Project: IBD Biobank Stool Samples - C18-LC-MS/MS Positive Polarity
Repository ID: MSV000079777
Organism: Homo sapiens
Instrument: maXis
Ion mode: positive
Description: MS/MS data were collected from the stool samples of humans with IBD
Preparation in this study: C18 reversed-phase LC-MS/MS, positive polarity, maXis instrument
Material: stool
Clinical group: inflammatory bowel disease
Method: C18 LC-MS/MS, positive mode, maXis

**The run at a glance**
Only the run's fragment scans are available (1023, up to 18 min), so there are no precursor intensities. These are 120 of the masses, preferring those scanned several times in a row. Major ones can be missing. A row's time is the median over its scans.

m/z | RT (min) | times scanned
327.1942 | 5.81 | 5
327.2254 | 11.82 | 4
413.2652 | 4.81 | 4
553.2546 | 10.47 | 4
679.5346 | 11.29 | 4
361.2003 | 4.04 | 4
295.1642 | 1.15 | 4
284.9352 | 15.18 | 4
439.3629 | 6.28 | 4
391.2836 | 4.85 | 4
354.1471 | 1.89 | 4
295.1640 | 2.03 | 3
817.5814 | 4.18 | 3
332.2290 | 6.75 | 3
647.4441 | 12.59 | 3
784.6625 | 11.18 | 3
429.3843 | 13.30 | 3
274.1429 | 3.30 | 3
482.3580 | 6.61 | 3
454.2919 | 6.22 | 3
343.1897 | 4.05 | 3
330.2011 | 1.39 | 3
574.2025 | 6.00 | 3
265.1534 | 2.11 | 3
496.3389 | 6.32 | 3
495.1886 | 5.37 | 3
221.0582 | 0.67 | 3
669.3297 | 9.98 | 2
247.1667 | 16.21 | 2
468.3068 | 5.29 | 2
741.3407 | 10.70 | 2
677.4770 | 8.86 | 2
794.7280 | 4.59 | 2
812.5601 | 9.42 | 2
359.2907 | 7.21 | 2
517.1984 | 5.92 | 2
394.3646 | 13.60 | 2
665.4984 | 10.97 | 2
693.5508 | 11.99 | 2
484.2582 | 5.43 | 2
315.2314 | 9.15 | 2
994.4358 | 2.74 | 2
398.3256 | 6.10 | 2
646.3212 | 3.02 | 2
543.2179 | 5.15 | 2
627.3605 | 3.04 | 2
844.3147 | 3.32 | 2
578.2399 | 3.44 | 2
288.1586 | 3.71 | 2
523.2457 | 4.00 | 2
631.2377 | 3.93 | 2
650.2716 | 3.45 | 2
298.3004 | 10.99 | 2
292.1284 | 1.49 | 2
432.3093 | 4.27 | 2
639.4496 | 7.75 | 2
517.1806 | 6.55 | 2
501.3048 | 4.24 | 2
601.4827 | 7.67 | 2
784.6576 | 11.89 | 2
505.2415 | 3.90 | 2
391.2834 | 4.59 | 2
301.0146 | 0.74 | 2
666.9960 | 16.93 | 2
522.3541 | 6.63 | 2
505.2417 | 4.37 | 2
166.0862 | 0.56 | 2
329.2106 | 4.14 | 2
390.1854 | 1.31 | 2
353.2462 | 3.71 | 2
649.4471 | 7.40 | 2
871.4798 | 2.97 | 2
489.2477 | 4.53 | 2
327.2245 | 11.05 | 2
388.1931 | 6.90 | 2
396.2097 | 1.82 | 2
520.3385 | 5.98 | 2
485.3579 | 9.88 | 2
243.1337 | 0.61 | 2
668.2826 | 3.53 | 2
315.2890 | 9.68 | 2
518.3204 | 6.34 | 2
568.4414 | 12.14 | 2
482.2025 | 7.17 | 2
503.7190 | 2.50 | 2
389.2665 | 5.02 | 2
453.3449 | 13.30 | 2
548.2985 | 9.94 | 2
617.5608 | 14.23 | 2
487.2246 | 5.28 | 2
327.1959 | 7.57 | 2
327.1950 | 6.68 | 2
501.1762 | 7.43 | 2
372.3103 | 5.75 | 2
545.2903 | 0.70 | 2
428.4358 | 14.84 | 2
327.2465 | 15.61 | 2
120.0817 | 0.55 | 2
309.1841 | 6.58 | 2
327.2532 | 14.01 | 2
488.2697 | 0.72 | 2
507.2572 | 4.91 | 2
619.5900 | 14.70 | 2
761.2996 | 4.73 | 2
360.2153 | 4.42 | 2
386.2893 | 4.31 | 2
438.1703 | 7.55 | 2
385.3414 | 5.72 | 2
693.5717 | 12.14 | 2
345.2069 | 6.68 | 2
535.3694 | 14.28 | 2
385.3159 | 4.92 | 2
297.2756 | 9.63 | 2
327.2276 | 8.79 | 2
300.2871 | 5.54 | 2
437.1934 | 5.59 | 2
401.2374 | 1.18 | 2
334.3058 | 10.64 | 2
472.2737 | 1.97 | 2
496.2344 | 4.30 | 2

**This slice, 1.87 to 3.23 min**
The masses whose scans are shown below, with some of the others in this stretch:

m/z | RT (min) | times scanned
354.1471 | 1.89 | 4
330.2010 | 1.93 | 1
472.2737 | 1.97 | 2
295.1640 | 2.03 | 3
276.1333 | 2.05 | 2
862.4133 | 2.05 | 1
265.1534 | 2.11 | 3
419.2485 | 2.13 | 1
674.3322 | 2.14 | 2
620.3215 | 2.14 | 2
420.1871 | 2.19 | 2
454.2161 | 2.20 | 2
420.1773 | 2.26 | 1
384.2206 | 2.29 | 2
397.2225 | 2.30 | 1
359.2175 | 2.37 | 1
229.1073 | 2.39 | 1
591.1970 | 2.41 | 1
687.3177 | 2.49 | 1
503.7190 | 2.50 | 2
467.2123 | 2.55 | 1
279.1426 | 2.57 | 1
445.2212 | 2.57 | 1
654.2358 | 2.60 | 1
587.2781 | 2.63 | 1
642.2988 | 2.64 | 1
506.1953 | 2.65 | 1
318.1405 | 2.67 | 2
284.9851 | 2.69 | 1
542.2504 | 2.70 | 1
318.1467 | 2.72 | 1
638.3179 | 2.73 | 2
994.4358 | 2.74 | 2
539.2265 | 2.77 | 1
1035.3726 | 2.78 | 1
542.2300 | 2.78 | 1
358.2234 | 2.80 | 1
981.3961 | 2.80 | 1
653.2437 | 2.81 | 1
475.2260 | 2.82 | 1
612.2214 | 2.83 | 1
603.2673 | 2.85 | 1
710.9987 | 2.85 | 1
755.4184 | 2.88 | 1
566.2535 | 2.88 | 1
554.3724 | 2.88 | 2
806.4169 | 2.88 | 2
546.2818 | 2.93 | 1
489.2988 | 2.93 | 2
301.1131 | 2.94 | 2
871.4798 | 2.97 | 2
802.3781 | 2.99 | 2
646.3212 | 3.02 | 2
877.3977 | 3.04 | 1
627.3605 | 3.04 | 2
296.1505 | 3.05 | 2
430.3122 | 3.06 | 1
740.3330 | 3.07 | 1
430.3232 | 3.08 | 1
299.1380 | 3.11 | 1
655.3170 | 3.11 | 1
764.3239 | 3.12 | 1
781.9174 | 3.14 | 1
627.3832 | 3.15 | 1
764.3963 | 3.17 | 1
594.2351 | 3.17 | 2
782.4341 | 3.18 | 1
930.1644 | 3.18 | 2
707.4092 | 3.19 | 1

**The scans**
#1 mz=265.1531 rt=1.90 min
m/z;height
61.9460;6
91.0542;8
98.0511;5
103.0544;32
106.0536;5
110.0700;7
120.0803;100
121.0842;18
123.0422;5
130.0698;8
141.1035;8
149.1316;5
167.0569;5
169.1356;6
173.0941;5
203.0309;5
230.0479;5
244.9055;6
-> Ion C14H21N2O3+, likely [M+H]+ of C14H20N2O3; structure open. Class: Carboxylic acids and derivatives.
Peaks:
  91.0542 C7H7+
  103.0544 C8H7+
  120.0803 C8H10N+
  123.0422 C7H7O2+
  149.1316 C11H17+
  173.0941 C12H13O+ loss of C2H8N2O2
Ranked candidates for C14H20N2O3 [M+H]+:
  21% Phenylalanylvaline, CC(C)C(NC(=O)C(N)Cc1ccccc1)C(=O)O
  15% CCOC(=O)C(C)NC(=O)C(N)Cc1ccccc1
  64% not listed

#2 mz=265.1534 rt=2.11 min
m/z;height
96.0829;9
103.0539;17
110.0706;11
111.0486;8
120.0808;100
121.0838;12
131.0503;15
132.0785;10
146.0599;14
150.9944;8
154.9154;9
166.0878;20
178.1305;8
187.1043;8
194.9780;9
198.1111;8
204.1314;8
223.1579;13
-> Ion C14H21N2O3+, likely [M+H]+ of C14H20N2O3; structure open. Class: Carboxylic acids and derivatives.
Peaks:
  103.0539 C8H7+
  120.0808 C8H10N+
  146.0599 C9H8NO+
  198.1111 C10H16NO3+ loss of C4H5N

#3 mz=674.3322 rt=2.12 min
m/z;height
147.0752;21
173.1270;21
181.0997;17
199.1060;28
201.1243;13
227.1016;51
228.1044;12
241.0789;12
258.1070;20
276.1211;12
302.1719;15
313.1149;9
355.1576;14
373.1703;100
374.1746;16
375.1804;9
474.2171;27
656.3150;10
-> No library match. Formula: undetermined. By mass alone: 147.0752 C5H11N2O3+.

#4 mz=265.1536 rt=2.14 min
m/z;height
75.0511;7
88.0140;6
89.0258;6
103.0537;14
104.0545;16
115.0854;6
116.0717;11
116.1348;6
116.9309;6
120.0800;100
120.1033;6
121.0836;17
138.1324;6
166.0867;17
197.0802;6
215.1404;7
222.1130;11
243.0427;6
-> Ion C14H21N2O3+, likely [M+H]+ of C14H20N2O3; structure open. Class: Carboxylic acids and derivatives.
Peaks:
  103.0537 C8H7+
  115.0854 C5H11N2O+
  120.0800 C8H10N+
Ranked candidates for C14H20N2O3 [M+H]+:
  14% 2-(butylcarbamoylamino)-3-phenylpropanoic acid, CCCCNC(=O)NC(Cc1ccccc1)C(=O)O
  4% Phenamide, CC(C)(N)CC(=O)NC(Cc1ccccc1)C(=O)O
  82% not listed

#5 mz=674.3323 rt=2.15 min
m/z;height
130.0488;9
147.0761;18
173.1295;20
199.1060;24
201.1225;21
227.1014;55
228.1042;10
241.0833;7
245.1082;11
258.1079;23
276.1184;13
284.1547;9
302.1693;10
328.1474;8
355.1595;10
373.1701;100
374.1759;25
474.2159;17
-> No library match. Formula: undetermined. By mass alone: 130.0488 C5H8NO3+.

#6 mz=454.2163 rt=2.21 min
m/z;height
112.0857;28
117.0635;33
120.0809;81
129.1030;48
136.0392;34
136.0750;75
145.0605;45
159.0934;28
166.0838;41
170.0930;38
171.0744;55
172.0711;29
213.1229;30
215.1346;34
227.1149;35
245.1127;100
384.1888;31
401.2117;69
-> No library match. Formula: undetermined. By mass alone: 120.0809 C8H10N+. Possible markers: 120.0809 (phenylalanine immonium).

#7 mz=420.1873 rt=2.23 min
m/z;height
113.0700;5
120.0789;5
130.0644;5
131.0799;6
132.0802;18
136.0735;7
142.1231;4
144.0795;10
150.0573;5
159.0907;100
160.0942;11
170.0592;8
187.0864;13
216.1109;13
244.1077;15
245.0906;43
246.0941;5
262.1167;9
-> Ion C19H26N5O6+, likely [M+H]+ of C19H25N5O6; structure open. Class: Polypeptides.
Peaks:
  113.0700 C5H9N2O+
  120.0789 C8H10N+
  130.0644 C9H8N+
  131.0799 C5H11N2O2+
  132.0802 C9H10N+
  144.0795 C10H10N+
  159.0907 C10H11N2+
  170.0592 C11H8NO+
  187.0864 C11H11N2O+
  216.1109 C12H14N3O+
  244.1077 C13H14N3O2+
  245.0906 C13H13N2O3+
  262.1167 C13H16N3O3+
Ranked candidates for C19H25N5O6 [M+H]+:
  8% CC(O)C(N)C(=O)NCC(=O)NC(Cc1c[nH]c2ccccc12)C(=O)NCC(=O)O (in silico)
  3% CC(O)C(NC(=O)CN)C(=O)NC(Cc1c[nH]c2ccccc12)C(=O)NCC(=O)O (in silico)
  89% not listed

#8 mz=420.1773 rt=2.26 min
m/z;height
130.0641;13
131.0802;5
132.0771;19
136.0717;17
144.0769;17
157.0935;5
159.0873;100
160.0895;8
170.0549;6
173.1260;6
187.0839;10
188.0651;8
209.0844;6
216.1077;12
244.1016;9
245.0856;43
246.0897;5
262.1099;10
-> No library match. Formula: undetermined. By mass alone: 131.0802 C5H11N2O2+, 130.0641 C9H8N+.

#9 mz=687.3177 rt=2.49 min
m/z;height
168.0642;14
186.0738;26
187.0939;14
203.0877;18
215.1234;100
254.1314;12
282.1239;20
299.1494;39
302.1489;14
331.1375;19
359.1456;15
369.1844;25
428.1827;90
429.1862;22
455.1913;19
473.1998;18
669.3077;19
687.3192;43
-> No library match. Formula: undetermined. Neutral losses: H2O to 669.3077.

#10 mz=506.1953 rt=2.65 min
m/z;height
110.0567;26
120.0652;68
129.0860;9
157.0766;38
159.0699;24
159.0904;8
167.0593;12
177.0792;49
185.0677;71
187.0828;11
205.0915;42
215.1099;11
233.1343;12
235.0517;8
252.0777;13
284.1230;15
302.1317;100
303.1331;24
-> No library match. Formula: undetermined. By mass alone: 159.0904 C10H11N2+, 120.0652 C4H10NO3+.

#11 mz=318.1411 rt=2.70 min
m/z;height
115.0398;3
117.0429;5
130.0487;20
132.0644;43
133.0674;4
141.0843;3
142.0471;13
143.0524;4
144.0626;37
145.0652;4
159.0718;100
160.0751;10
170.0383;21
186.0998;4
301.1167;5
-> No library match. Formula: undetermined. By mass alone: 132.0644 C5H10NO3+, 130.0487 C5H8NO3+.

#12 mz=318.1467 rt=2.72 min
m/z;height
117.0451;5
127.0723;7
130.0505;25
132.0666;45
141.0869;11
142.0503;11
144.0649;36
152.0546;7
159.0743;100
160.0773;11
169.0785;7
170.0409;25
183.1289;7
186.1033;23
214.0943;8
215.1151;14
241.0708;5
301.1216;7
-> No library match. Candidate ion formulas, none certain: C13H24N3O4S+, score 0.18. Neutral losses: C5H8O4 to 186.1033. By mass alone: 144.0649 C6H10NO3+.

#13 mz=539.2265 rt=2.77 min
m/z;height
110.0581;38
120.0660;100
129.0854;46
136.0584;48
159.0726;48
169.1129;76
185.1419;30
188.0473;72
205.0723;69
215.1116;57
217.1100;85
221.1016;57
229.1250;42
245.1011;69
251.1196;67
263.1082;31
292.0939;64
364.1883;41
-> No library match. Formula: undetermined.

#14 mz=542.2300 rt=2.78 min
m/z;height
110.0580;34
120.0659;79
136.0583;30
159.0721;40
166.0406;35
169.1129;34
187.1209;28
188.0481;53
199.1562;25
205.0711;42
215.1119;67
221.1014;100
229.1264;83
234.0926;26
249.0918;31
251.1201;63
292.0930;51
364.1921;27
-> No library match. Formula: undetermined.

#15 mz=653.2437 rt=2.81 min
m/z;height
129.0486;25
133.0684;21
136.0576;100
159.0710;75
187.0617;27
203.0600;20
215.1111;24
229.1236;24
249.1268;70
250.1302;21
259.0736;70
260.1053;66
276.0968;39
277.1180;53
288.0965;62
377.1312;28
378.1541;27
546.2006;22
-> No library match. Formula: undetermined.

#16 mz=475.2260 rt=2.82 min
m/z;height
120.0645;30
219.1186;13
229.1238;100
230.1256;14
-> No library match. Candidate ion formulas, none certain: C25H35N2O5S+, score 0.13. By mass alone: 120.0645 C4H10NO3+.

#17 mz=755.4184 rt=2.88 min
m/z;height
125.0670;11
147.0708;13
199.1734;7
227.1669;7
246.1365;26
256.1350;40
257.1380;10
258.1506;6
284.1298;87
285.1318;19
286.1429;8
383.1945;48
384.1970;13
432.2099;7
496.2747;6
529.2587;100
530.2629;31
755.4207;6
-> Level 4: C42H52F2N8O3 | [M+H]+.
Peaks:
  147.0708 C6H9F2N2+
  256.1350 C11H16F2N5+
  755.4207 precursor

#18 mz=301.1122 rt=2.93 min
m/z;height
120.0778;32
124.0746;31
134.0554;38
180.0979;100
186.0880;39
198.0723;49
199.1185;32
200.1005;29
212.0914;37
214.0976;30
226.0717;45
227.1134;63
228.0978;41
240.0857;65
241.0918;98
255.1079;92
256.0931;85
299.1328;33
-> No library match. Candidate ion formulas, none certain: C11H17N4O6+, score 0.21. Neutral losses: C2H4O2 to 241.0918.

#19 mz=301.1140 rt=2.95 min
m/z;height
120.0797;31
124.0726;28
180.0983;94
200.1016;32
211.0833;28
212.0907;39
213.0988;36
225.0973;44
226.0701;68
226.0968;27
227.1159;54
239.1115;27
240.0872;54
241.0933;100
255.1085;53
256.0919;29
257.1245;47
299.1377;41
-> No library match. Candidate ion formulas, none certain: C11H17N4O6+, score 0.22. Neutral losses: CO2 to 257.1245, CH3NO to 256.0919, CH2O2 to 255.1085, C2H4O2 to 241.0933. By mass alone: 120.0797 C8H10N+. Possible markers: 120.0797 (phenylalanine immonium).

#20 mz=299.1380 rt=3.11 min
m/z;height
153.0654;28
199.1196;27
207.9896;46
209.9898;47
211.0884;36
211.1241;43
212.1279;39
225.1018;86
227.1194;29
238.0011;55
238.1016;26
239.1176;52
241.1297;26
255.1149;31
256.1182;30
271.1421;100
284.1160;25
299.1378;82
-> Ion C17H19N2O3+, likely [M+H]+ of C17H18N2O3; structure open.

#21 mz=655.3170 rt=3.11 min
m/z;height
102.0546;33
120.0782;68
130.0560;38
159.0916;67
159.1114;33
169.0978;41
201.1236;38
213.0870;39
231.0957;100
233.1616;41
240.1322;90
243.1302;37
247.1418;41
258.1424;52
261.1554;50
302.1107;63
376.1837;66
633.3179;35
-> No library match. Candidate ion formulas, none certain: C40H44N2NaO5+, score 0.19. By mass alone: 102.0546 C4H8NO2+.

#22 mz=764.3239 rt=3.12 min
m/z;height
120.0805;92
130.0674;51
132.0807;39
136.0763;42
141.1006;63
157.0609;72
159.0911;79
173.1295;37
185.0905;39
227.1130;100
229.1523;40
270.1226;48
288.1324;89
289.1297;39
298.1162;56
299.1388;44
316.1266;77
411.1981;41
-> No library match. Formula: undetermined. By mass alone: 132.0807 C9H10N+, 120.0805 C8H10N+. Possible markers: 120.0805 (phenylalanine immonium).

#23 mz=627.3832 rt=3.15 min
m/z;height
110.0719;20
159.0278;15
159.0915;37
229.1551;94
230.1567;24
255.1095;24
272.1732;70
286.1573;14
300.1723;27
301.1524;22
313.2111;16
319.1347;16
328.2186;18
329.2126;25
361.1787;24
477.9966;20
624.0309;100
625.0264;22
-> Ion C33H51N6O6+, likely [M+H]+ of C33H50N6O6; structure open. This scan alone may not settle the call.
Peaks:
  159.0278 C6H7O5+
  159.0915 C10H11N2+
  229.1551 C11H21N2O3+
  272.1732 C16H22N3O+
  286.1573 C21H20N+
  300.1723 C22H22N+
  301.1524 C17H21N2O3+
  319.1347 C10H19N6O6+
  328.2186 C11H30N5O6+
  329.2126 C10H29N6O6+

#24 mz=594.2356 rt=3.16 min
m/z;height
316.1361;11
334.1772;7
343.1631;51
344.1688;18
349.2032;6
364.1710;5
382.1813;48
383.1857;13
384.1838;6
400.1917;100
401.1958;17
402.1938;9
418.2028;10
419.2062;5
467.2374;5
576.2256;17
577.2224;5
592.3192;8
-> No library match. Candidate ion formulas, none certain: C25H40NO15+, score 0.59; C29H40NO10S+, score 0.37. Assuming C25H40NO15+: fragment formulas: 576.2256 C25H38NO14+, 419.2062 C23H31O7+, 418.2028 C19H32NO9+, 334.1772 C22H24NO2+, 316.1361 C14H22NO7+. Neutral losses: H2O to 576.2256.

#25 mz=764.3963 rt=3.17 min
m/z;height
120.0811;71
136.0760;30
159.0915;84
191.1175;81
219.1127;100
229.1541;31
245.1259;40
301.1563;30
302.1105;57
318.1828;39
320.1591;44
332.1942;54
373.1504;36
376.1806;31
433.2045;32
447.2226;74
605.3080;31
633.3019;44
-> Ion C39H54N7O9+, likely [M+H]+ of C39H53N7O9; structure open. This scan alone may not settle the call.
Peaks:
  120.0811 C8H10N+
  136.0760 C8H10NO+
  159.0915 C10H11N2+
  191.1175 C11H15N2O+
  219.1127 C12H15N2O2+
  229.1541 C11H21N2O3+
  301.1563 C22H21O+
  318.1828 C22H24NO+
  332.1942 C18H26N3O3+

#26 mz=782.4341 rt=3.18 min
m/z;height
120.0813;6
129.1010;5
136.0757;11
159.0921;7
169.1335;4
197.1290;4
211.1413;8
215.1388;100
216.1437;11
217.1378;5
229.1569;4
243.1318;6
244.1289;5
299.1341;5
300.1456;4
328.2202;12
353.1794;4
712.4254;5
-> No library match. Formula: undetermined. By mass alone: 136.0757 C8H10NO+, 120.0813 C8H10N+.

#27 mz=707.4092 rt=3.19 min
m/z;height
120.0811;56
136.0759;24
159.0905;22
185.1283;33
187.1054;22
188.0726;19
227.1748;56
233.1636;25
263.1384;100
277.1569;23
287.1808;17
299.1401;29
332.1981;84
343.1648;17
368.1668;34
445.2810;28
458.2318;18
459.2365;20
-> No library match. Formula: undetermined. By mass alone: 159.0905 C10H11N2+, 136.0759 C8H10NO+, 120.0811 C8H10N+. Possible markers: 159.0905 (tryptophan immonium), 136.0759 (tyrosine immonium), 120.0811 (phenylalanine immonium).

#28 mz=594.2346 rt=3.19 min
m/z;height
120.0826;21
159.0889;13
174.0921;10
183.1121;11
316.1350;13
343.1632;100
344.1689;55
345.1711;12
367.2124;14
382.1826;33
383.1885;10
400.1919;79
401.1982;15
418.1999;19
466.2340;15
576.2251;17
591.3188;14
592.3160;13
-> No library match. Formula: undetermined. Neutral losses: H2O to 576.2251, C6H8O6 to 418.1999.

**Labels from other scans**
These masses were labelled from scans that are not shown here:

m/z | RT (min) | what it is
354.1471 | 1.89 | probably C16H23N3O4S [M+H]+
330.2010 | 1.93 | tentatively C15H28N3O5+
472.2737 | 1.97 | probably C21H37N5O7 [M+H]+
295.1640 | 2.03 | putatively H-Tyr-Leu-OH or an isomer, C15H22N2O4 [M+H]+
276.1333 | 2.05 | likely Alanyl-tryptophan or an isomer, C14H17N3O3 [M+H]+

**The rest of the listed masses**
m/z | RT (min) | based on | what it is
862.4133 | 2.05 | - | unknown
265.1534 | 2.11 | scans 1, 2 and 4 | probably C14H20N2O3 [M+H]+
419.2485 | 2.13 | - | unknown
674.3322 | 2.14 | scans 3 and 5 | unknown
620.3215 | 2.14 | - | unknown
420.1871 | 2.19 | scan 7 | probably C19H25N5O6 [M+H]+
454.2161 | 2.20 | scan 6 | unknown
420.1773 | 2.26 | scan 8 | unknown
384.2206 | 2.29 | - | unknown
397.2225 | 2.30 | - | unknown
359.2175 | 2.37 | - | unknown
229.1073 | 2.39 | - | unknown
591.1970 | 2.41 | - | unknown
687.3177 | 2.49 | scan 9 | unknown
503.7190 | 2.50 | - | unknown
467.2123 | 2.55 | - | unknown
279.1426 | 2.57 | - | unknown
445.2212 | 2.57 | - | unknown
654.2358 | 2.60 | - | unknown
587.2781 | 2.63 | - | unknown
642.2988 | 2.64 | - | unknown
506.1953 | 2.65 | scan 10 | unknown
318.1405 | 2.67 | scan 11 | unknown
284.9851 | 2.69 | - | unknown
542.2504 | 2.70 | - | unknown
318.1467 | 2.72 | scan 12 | unknown
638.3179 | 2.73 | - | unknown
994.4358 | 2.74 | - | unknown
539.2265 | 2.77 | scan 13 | unknown
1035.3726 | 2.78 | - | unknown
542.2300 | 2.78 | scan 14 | unknown
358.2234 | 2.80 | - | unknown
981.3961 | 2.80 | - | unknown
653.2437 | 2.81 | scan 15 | unknown
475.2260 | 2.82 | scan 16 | unknown
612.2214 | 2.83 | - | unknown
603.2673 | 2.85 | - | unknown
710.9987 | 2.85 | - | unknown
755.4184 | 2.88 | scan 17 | probably C42H52F2N8O3 [M+H]+
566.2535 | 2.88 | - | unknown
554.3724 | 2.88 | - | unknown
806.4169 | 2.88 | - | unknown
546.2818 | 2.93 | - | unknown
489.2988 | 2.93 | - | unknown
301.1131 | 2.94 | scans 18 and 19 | unknown
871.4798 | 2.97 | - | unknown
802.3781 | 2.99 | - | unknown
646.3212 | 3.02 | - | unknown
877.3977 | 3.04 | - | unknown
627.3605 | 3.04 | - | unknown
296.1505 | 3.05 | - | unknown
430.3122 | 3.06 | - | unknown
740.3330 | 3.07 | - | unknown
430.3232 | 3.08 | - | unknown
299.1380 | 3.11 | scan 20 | probably C17H18N2O3 [M+H]+
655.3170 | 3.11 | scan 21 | unknown
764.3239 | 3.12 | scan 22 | unknown
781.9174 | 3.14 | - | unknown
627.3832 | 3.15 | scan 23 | probably C33H50N6O6 [M+H]+
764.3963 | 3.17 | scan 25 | probably C39H53N7O9 [M+H]+
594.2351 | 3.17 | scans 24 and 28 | unknown
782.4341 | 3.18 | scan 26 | unknown
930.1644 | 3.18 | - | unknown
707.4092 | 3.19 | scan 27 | unknown